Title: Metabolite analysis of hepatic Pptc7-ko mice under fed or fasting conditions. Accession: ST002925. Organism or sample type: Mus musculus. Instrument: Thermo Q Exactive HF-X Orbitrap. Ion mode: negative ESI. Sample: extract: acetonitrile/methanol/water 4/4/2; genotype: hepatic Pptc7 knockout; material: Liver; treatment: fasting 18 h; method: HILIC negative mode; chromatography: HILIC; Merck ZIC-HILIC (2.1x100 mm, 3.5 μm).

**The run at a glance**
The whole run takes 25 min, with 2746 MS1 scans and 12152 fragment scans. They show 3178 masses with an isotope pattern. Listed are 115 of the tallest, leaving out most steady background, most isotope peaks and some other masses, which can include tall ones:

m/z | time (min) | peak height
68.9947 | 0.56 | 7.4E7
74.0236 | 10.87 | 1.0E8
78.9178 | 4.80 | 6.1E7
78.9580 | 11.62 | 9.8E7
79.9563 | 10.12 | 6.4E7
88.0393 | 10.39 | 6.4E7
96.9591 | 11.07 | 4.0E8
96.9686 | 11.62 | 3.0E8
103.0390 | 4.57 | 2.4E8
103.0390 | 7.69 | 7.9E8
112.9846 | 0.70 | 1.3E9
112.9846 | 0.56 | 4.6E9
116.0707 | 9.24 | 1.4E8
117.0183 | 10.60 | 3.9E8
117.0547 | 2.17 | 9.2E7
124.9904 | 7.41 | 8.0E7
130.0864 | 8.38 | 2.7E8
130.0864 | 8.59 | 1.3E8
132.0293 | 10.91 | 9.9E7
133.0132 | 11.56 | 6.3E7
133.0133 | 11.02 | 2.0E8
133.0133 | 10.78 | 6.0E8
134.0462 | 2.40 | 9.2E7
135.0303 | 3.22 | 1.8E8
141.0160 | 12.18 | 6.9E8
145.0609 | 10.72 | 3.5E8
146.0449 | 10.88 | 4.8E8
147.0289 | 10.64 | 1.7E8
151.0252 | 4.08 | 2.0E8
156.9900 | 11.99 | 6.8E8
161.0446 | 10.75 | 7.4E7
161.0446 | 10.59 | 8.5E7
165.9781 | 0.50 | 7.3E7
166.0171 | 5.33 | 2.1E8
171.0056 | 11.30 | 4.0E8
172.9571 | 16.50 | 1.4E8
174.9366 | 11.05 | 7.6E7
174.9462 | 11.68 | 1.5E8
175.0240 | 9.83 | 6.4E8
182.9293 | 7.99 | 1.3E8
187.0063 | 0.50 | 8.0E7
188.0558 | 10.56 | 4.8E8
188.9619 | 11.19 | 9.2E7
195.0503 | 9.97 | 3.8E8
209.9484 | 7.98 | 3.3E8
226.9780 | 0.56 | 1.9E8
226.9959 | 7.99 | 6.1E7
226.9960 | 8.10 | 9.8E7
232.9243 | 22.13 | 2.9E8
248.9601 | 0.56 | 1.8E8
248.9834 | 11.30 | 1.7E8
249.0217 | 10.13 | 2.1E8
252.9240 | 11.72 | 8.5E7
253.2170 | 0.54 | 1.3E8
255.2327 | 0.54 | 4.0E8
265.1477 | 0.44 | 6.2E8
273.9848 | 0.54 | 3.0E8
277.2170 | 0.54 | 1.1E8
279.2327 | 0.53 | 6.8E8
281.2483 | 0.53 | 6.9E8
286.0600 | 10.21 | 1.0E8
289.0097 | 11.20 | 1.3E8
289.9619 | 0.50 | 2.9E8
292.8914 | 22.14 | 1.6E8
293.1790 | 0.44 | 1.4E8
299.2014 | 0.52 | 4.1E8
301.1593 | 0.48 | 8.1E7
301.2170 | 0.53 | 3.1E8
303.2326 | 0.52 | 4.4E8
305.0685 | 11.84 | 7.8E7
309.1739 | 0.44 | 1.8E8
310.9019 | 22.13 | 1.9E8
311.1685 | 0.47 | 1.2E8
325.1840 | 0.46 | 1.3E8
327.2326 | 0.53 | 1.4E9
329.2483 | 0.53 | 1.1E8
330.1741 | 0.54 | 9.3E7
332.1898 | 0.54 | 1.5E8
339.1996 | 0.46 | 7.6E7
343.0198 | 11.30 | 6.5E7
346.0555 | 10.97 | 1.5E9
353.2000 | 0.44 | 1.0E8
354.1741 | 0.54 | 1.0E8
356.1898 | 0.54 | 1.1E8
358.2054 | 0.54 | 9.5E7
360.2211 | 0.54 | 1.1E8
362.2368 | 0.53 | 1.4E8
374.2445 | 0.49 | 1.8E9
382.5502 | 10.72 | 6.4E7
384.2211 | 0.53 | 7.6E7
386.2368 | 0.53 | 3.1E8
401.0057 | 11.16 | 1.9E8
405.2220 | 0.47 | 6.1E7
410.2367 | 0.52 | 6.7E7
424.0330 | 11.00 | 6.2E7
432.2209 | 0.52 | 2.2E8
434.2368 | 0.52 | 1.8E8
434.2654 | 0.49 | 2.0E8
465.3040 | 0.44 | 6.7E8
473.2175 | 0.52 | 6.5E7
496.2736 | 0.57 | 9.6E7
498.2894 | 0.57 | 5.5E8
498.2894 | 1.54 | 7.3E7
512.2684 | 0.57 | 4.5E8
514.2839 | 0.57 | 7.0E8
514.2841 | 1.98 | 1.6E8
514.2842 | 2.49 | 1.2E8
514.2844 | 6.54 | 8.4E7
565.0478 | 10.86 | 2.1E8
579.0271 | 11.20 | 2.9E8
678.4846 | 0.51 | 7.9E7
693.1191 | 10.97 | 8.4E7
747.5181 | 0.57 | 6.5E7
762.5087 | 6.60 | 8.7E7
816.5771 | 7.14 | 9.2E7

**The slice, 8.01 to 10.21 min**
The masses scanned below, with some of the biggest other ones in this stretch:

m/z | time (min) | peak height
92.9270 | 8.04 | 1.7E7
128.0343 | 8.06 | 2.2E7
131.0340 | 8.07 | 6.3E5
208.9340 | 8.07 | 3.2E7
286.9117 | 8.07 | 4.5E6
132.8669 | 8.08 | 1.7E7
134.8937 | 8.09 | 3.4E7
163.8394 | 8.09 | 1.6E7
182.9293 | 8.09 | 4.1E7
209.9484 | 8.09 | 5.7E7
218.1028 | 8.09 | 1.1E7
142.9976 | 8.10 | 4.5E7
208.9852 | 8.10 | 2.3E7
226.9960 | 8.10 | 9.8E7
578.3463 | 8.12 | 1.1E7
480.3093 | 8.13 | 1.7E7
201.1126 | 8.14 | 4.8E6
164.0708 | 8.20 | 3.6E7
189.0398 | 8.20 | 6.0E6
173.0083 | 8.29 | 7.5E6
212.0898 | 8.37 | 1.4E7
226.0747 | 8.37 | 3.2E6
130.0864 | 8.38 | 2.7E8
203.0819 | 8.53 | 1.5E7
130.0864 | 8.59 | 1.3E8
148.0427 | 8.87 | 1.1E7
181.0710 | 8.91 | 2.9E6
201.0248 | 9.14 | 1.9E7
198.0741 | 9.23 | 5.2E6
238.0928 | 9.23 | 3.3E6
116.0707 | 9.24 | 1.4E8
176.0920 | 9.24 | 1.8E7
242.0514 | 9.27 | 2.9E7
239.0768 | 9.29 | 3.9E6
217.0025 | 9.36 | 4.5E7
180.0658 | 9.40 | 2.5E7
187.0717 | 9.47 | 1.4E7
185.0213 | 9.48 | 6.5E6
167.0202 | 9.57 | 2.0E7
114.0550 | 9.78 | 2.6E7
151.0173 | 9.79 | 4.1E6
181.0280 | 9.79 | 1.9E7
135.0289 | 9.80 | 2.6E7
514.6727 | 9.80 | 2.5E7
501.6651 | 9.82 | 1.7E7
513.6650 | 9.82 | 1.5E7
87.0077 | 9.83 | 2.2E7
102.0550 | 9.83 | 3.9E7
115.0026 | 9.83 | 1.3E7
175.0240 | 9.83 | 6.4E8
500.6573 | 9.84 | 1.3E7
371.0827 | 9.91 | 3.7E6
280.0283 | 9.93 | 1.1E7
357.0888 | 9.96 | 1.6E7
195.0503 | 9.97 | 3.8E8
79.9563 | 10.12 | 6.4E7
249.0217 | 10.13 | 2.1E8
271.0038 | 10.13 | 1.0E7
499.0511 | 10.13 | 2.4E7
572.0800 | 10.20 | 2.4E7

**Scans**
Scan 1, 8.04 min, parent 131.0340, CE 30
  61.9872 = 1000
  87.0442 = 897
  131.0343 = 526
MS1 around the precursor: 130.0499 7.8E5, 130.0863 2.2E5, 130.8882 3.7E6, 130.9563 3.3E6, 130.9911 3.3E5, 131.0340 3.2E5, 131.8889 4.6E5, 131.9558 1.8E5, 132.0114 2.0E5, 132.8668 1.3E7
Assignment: Composition C5H7O4-; not identified further. A better scan would help confirm this. The spectrum may be mixed.

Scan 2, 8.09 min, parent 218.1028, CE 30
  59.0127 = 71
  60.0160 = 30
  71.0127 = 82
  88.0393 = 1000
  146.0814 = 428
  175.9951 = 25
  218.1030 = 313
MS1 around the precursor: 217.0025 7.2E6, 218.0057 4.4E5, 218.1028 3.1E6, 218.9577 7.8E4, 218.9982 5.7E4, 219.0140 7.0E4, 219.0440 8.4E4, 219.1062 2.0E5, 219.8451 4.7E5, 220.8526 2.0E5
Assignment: C9H17NO5, seen as [M-H]-. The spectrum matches pantothenic acid, CC(C)(CO)C(O)C(=O)NCCC(=O)O (MSI level 2).
Assigned peaks: m/z 218.1030 C9H16NO5- precursor | m/z 146.0814 C6H12NO3- (piece *NC(=O)C(O)C(C)(C)CO) | m/z 88.0393 C3H6NO2- | m/z 71.0127 C3H3O2- | m/z 59.0127 C2H3O2- acetate or sugar cross-ring ion

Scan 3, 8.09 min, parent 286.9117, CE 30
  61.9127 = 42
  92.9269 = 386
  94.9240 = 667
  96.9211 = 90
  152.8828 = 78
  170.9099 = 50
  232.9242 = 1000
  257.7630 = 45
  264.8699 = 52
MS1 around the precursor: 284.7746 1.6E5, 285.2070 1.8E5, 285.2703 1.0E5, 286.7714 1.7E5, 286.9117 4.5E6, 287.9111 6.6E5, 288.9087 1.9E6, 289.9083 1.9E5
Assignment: Reads as inorganic or metal-containing ion.

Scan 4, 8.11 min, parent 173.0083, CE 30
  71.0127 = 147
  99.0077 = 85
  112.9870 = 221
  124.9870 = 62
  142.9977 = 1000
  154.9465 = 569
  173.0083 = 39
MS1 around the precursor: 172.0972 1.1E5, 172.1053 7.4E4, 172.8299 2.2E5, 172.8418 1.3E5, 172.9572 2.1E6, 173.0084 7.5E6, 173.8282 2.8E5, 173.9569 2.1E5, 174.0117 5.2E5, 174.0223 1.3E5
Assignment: Composition C6H5O6-; not identified further. Likely class: Lactones.
Assigned peaks: m/z 173.0083 C6H5O6- precursor | m/z 142.9977 C5H3O5- | m/z 112.9870 C4HO4- | m/z 99.0077 C4H3O3- | m/z 71.0127 C3H3O2-

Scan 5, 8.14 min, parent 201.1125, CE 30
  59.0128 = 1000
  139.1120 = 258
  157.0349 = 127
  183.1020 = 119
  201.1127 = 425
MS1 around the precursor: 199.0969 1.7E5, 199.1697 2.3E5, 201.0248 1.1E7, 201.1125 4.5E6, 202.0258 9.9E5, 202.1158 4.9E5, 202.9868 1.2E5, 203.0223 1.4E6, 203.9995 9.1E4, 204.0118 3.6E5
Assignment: Composition C10H17O4-; not identified further.
Candidates for C10H18O4 [M-H]-, with the chance of each: Sebacic acid, O=C(O)CCCCCCCCC(=O)O 0.13 | something else 0.87
Assigned peaks: m/z 201.1127 C10H17O4- precursor | m/z 183.1020 C10H15O3- | m/z 139.1120 C9H15O- | m/z 59.0128 C2H3O2-

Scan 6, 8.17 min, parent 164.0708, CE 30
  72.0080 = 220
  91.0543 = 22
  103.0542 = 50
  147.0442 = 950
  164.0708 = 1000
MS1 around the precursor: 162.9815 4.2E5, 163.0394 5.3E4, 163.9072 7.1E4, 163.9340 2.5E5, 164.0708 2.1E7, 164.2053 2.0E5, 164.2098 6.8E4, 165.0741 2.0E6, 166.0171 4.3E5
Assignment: [M-H]- of C9H11NO2: Phenylalanine, NC(Cc1ccccc1)C(=O)O.
Candidates for C9H11NO2 [M-H]-, with the chance of each: Phenylalanine, NC(Cc1ccccc1)C(=O)O 0.97 | something else 0.03
Assigned peaks: m/z 164.0708 C9H10NO2- precursor | m/z 147.0442 C9H7O2- | m/z 103.0542 C8H7- | m/z 72.0080 C2H2NO2-

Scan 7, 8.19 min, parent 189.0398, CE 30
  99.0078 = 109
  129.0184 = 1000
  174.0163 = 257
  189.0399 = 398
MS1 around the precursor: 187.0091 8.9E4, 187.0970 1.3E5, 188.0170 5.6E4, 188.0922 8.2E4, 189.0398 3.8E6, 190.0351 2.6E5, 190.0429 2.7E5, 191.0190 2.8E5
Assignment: Composition C7H9O6-; not identified further.
Assigned peaks: m/z 189.0399 C7H9O6- precursor | m/z 174.0163 C6H6O6-• | m/z 129.0184 C5H5O4- | m/z 99.0078 C4H3O3-

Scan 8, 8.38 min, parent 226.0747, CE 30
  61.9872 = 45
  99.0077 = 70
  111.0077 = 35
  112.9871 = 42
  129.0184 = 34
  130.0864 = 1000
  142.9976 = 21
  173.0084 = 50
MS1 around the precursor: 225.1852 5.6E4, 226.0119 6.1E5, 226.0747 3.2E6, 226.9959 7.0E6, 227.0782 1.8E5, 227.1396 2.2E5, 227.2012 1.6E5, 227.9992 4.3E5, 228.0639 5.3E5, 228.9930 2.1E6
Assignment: C7H16NO5S- fits the precursor's mass; [M-H]- of C7H17NO5S. Structure not assigned.
Assigned peaks: m/z 130.0864 C6H12NO2- | m/z 112.9871 C4HO4- | m/z 99.0077 C4H3O3-

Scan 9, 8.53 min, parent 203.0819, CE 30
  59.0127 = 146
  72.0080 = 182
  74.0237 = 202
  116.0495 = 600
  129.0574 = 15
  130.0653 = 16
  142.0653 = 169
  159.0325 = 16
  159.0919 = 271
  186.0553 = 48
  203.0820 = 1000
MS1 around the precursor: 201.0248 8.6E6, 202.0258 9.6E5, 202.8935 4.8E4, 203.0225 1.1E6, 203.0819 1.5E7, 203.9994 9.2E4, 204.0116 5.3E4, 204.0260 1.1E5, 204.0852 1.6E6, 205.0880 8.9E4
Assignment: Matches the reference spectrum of Tryptophan. Formula C11H12N2O2, ion [M-H]-, structure NC(Cc1c[nH]c2ccccc12)C(=O)O. No standard was run, so an isomer is possible.
Assigned peaks: m/z 203.0820 C11H11N2O2- precursor | m/z 186.0553 C11H8NO2- | m/z 159.0919 C10H11N2- | m/z 142.0653 C10H8N- | m/z 130.0653 C9H8N- (piece *Cc1c[nH]c2ccccc12) | m/z 116.0495 C8H6N- (piece *c1c[nH]c2ccccc12) | m/z 74.0237 C2H4NO2- glycinate | m/z 72.0080 C2H2NO2-

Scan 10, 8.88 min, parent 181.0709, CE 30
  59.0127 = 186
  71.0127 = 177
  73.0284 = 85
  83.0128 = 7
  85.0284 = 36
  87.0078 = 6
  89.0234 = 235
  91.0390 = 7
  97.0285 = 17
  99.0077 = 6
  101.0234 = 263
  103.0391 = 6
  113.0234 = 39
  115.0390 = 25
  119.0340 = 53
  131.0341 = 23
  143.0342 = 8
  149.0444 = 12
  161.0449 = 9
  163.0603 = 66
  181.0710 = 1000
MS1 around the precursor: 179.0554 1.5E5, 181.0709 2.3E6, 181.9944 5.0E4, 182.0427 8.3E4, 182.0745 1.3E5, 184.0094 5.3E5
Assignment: C6H14O6, [M-H]-: Mannitol or an isomer (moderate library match). OCC(O)C(O)C(O)C(O)CO.
Assigned peaks: m/z 181.0710 C6H13O6- precursor | m/z 163.0603 C6H11O5- | m/z 149.0444 C5H9O5- | m/z 131.0341 C5H7O4- | m/z 119.0340 C4H7O4- | m/z 115.0390 C5H7O3- | m/z 113.0234 C5H5O3- | m/z 101.0234 C4H5O3- | m/z 97.0285 C5H5O2- | m/z 89.0234 C3H5O3- | m/z 87.0078 C3H3O3- | m/z 85.0284 C4H5O2- | m/z 83.0128 C4H3O2- | m/z 73.0284 C3H5O2- | m/z 71.0127 C3H3O2- | m/z 59.0127 C2H3O2-

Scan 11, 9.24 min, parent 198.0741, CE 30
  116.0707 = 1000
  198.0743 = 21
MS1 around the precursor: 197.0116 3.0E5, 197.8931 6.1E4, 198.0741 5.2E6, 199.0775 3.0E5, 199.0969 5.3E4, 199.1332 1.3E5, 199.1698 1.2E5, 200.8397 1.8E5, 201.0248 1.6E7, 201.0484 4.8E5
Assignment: Composition C7H13NNaO4-; not identified further. Another ion of the same compound would help confirm this.
Assigned peaks: m/z 198.0743 C7H13NNaO4- precursor | m/z 116.0707 C5H10NO2-

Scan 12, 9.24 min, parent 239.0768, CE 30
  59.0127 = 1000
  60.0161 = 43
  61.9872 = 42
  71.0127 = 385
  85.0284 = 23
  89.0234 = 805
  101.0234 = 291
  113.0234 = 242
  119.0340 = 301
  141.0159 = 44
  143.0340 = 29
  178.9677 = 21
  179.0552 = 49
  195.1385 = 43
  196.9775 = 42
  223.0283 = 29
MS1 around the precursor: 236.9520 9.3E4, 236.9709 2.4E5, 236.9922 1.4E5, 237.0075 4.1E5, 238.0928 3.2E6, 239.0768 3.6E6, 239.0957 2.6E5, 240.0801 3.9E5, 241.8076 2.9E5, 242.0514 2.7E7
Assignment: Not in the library, but it fragments like Mannitol (OCC(O)C(O)C(O)C(O)CO) offset by +58.0055 = +C2H2O2. Formula C8H16O8, [M-H]-. Treat the relationship as a lead only.
Assigned peaks: m/z 143.0340 C6H7O4- | m/z 119.0340 C4H7O4- | m/z 113.0234 C5H5O3- | m/z 101.0234 C4H5O3- | m/z 89.0234 C3H5O3- | m/z 85.0284 C4H5O2- | m/z 71.0127 C3H3O2- | m/z 59.0127 C2H3O2-

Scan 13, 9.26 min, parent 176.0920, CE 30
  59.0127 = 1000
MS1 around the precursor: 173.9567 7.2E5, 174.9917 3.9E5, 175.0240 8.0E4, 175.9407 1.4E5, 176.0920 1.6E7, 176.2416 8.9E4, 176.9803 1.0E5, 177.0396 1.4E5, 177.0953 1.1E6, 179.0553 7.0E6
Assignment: Composition C7H14NO4-; not identified further.
Assigned peaks: m/z 59.0127 C2H3O2-

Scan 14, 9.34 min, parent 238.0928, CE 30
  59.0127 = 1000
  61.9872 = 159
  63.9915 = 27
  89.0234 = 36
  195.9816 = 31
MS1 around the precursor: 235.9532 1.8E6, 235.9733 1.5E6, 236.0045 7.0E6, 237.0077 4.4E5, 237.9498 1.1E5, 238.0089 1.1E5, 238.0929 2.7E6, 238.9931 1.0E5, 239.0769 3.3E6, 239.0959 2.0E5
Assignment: Composition C8H16NO7-; not identified further.
Assigned peaks: m/z 59.0127 C2H3O2-

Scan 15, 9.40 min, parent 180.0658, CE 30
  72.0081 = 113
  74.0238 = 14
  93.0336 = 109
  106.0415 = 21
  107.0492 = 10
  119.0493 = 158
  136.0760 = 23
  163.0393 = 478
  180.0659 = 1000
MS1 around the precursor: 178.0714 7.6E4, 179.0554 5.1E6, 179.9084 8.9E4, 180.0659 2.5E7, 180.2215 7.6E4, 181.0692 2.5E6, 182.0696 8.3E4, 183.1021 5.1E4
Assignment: Putatively Tyrosine (C9H11NO3, [M-H]-): NC(Cc1ccc(O)cc1)C(=O)O Regioisomers cannot be ruled out by MS2.
Assigned peaks: m/z 180.0659 C9H10NO3- precursor | m/z 163.0393 C9H7O3- | m/z 136.0760 C8H10NO- | m/z 119.0493 C8H7O- | m/z 107.0492 C7H7O- (piece *Cc1ccc(O)cc1) | m/z 93.0336 C6H5O- (piece *c1ccc(O)cc1) | m/z 74.0238 C2H4NO2- glycinate | m/z 72.0081 C2H2NO2-

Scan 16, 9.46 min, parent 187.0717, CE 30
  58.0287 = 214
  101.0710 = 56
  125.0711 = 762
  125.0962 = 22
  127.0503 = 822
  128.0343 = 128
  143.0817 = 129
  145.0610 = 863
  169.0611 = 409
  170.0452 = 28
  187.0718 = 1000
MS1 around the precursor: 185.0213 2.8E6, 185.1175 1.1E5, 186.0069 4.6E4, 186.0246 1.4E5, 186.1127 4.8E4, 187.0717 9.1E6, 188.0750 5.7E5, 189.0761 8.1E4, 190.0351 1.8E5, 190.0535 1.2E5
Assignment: Aceglutamide, C7H12N2O4, [M-H]-, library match (level 2). SMILES CC(O)=NC(CCC(=N)O)C(=O)O Stereochemistry is not determined.
Assigned peaks: m/z 187.0718 C7H11N2O4- precursor | m/z 170.0452 C7H8NO4- | m/z 169.0611 C7H9N2O3- | m/z 145.0610 C5H9N2O3- | m/z 143.0817 C6H11N2O2- | m/z 128.0343 C5H6NO3- | m/z 127.0503 C5H7N2O2- | m/z 125.0711 C6H9N2O- | m/z 101.0710 C4H9N2O- | m/z 58.0287 C2H4NO-

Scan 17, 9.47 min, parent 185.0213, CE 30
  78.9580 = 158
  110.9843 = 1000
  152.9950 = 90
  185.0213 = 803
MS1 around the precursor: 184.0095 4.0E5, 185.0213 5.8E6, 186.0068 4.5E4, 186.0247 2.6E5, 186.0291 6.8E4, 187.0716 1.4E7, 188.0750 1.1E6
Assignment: Composition C4H10O6P-; not identified further. Likely class: Organic phosphoric acids and derivatives.
Assigned peaks: m/z 185.0213 C4H10O6P- precursor | m/z 152.9950 C3H6O5P- | m/z 110.9843 CH4O4P- | m/z 78.9580 O3P-

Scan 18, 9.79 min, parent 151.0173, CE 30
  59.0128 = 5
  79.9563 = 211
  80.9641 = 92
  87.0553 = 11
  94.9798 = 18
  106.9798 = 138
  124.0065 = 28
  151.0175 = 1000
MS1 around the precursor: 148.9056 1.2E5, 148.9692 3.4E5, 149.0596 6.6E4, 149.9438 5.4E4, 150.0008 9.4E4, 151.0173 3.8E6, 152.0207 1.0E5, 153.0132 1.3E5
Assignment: C3H7N2O3S-; most likely C3H8N2O3S as [M-H]-. No structure assigned.
Candidates for C3H8N2O3S [M-H]-, with the chance of each: NC=NCCS(=O)(=O)O (in silico) 0.11 | C=NNCCS(=O)(=O)O (in silico) 0.10 | something else 0.79
Assigned peaks: m/z 151.0175 C3H7N2O3S- precursor | m/z 124.0065 C2H6NO3S- | m/z 106.9798 C2H3O3S- | m/z 94.9798 CH3O3S- | m/z 87.0553 C3H7N2O- | m/z 80.9641 HO3S-

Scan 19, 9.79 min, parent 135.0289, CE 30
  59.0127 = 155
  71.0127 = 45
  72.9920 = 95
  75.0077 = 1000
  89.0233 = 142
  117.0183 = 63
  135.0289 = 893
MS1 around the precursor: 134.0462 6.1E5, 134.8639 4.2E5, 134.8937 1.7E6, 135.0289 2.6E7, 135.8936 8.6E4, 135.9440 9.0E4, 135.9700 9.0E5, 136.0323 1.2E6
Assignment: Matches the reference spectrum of Threonic acid. Formula C4H8O5, ion [M-H]-, structure C(O)(C(=O)O)C(O)CO. A positional isomer or stereoisomer could give the same spectrum.
Assigned peaks: m/z 135.0289 C4H7O5- precursor | m/z 117.0183 C4H5O4- | m/z 89.0233 C3H5O3- | m/z 75.0077 C2H3O3- | m/z 72.9920 C2HO3- | m/z 71.0127 C3H3O2- | m/z 59.0127 C2H3O2- acetate or sugar cross-ring ion

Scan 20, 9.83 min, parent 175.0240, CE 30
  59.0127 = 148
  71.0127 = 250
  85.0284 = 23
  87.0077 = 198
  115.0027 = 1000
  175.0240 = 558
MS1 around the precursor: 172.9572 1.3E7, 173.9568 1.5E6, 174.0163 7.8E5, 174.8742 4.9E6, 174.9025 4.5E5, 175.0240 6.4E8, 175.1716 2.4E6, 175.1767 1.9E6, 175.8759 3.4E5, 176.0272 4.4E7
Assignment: Putatively Ascorbic acid (C6H8O6, [M-H]-): O=C1OC(C(O)CO)C(O)=C1O Could also be OCC(O)c1oc(O)c(O)c1O.
Assigned peaks: m/z 175.0240 C6H7O6- precursor | m/z 115.0027 C4H3O4- | m/z 87.0077 C3H3O3- | m/z 85.0284 C4H5O2- | m/z 71.0127 C3H3O2- | m/z 59.0127 C2H3O2-

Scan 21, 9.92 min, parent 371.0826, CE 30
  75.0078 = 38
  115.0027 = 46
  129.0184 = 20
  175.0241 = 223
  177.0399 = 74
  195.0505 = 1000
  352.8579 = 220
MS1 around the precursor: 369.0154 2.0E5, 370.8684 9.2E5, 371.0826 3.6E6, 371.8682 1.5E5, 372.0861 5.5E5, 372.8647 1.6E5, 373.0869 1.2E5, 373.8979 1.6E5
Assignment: Tentative composition C12H19O13-.
Assigned peaks: m/z 195.0505 C6H11O7- | m/z 177.0399 C6H9O6- | m/z 175.0241 C6H7O6- | m/z 115.0027 C4H3O4-

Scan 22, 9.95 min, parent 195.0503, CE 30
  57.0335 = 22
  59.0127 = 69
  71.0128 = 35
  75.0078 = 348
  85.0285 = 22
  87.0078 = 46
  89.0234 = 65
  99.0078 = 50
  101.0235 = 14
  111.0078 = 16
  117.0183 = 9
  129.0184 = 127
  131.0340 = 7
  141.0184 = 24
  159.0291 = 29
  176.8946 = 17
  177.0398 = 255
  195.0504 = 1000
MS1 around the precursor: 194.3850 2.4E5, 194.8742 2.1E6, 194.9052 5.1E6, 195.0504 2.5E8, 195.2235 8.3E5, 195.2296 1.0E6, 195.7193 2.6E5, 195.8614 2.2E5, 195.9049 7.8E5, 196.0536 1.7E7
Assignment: Level 3: C6H12O7 | [M-H]- | Gluconic acid or isomer | O=C(O)C(O)C(O)C(O)C(O)CO Isomers are not excluded.
Assigned peaks: m/z 195.0504 C6H11O7- precursor | m/z 177.0398 C6H9O6- | m/z 159.0291 C6H7O5- | m/z 141.0184 C6H5O4- | m/z 129.0184 C5H5O4- | m/z 111.0078 C5H3O3- | m/z 101.0235 C4H5O3- | m/z 99.0078 C4H3O3- | m/z 89.0234 C3H5O3- | m/z 87.0078 C3H3O3- | m/z 85.0285 C4H5O2- | m/z 75.0078 C2H3O3- | m/z 71.0128 C3H3O2- | m/z 59.0127 C2H3O2- | m/z 57.0335 C3H5O-

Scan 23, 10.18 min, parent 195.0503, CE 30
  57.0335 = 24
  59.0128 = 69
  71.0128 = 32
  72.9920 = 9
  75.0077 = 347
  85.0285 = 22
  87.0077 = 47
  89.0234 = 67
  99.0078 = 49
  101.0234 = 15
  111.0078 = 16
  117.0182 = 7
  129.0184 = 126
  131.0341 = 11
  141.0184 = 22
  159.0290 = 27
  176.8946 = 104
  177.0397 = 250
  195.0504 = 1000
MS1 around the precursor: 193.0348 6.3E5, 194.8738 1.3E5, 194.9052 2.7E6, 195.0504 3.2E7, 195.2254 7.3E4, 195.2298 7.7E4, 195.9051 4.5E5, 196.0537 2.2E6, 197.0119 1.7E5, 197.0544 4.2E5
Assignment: Tentative: Gluconic acid (C6H12O7, [M-H]-), O=C(O)C(O)C(O)C(O)C(O)CO, or a close isomer.
Assigned peaks: m/z 195.0504 C6H11O7- precursor | m/z 177.0397 C6H9O6- | m/z 159.0290 C6H7O5- | m/z 141.0184 C6H5O4- | m/z 129.0184 C5H5O4- | m/z 111.0078 C5H3O3- | m/z 101.0234 C4H5O3- | m/z 99.0078 C4H3O3- | m/z 89.0234 C3H5O3- | m/z 87.0077 C3H3O3- | m/z 85.0285 C4H5O2- | m/z 75.0077 C2H3O3- | m/z 72.9920 C2HO3- | m/z 71.0128 C3H3O2- | m/z 59.0128 C2H3O2- | m/z 57.0335 C3H5O-

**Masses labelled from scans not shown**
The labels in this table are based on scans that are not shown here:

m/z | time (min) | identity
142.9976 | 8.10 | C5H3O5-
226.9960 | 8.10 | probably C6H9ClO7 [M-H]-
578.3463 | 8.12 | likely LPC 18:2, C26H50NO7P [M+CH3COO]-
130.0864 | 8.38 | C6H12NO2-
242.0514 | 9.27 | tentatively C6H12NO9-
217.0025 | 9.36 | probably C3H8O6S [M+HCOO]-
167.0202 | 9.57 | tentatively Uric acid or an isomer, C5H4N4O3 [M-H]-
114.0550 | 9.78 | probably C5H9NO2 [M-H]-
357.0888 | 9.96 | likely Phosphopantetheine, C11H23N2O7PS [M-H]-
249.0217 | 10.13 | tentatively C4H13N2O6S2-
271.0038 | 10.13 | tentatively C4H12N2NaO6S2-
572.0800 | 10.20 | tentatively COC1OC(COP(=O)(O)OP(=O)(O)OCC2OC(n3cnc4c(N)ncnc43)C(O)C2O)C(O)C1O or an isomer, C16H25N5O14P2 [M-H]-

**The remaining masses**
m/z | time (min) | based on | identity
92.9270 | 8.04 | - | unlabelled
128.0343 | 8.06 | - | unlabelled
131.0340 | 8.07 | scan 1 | probably C5H7O4- (the spectrum may be mixed)
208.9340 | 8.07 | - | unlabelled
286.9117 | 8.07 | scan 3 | probably an inorganic or metal-containing ion
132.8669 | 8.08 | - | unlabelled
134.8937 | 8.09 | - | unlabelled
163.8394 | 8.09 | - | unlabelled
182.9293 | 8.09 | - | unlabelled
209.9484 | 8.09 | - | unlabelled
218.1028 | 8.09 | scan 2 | putatively pantothenic acid, C9H17NO5 [M-H]-
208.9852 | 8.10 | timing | probably [M-H-H2O]- of the molecule that gives 226.9960 (C6H9ClO7)
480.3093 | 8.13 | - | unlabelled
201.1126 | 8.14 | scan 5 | C10H17O4-
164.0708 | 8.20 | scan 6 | Phenylalanine, C9H11NO2 [M-H]-
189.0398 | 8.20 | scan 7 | C7H9O6-
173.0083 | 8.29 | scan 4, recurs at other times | C6H5O6- (perhaps background, or a peak's tail)
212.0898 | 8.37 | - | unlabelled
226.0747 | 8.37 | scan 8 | probably C7H17NO5S [M-H]-
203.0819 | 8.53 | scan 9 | putatively Tryptophan, C11H12N2O2 [M-H]-
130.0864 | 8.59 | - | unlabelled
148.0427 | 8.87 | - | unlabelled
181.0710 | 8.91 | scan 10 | tentatively Mannitol or an isomer, C6H14O6 [M-H]-
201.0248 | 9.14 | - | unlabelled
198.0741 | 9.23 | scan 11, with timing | probably [M-H+CH3COONa]- of the molecule that gives 176.0920 (C5H11NO2)
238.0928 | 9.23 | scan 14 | C8H16NO7-
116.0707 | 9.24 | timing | probably [M-H]- of the molecule that gives 176.0920 (C5H11NO2)
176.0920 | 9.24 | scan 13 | C7H14NO4-, which with 116.0707 and 198.0741 fits [M+CH3COO]- of C5H11NO2
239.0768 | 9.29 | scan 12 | probably C8H16O8 [M-H]-
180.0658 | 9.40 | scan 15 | putatively Tyrosine, C9H11NO3 [M-H]-
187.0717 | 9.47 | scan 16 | putatively Aceglutamide, C7H12N2O4 [M-H]-
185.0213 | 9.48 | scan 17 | C4H10O6P-
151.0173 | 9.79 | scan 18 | probably C3H8N2O3S [M-H]-
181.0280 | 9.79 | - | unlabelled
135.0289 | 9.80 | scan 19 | putatively Threonic acid, C4H8O5 [M-H]-
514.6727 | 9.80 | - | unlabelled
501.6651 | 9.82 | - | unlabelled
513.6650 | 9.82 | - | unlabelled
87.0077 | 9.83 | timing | probably an in-source fragment of the molecule that gives 175.0240 (putatively Ascorbic acid or an isomer)
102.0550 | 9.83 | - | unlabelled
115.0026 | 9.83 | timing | probably an in-source fragment of the molecule that gives 175.0240 (putatively Ascorbic acid or an isomer)
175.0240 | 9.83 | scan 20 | putatively Ascorbic acid or an isomer, C6H8O6 [M-H]-
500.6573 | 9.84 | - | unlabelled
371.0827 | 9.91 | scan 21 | tentatively C12H19O13-
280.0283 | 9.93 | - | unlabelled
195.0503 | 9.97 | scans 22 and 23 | tentatively Gluconic acid or an isomer, C6H12O7 [M-H]-
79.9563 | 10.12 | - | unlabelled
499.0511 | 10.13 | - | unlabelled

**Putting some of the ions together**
- At 8.10 min, 2 masses probably come from one molecule, C6H9ClO7: 226.9960 [M-H]- and 208.9852 [M-H-H2O]-.
- At 9.24 min, 3 masses probably come from one molecule, C5H11NO2: 176.0920 [M+CH3COO]-, 116.0707 [M-H]- and 198.0741 [M-H+CH3COONa]-.
- At 9.83 min, 3 masses probably come from one molecule, putatively Ascorbic acid or an isomer (C6H8O6): 175.0240 [M-H]-, 87.0077 fragment and 115.0026 fragment.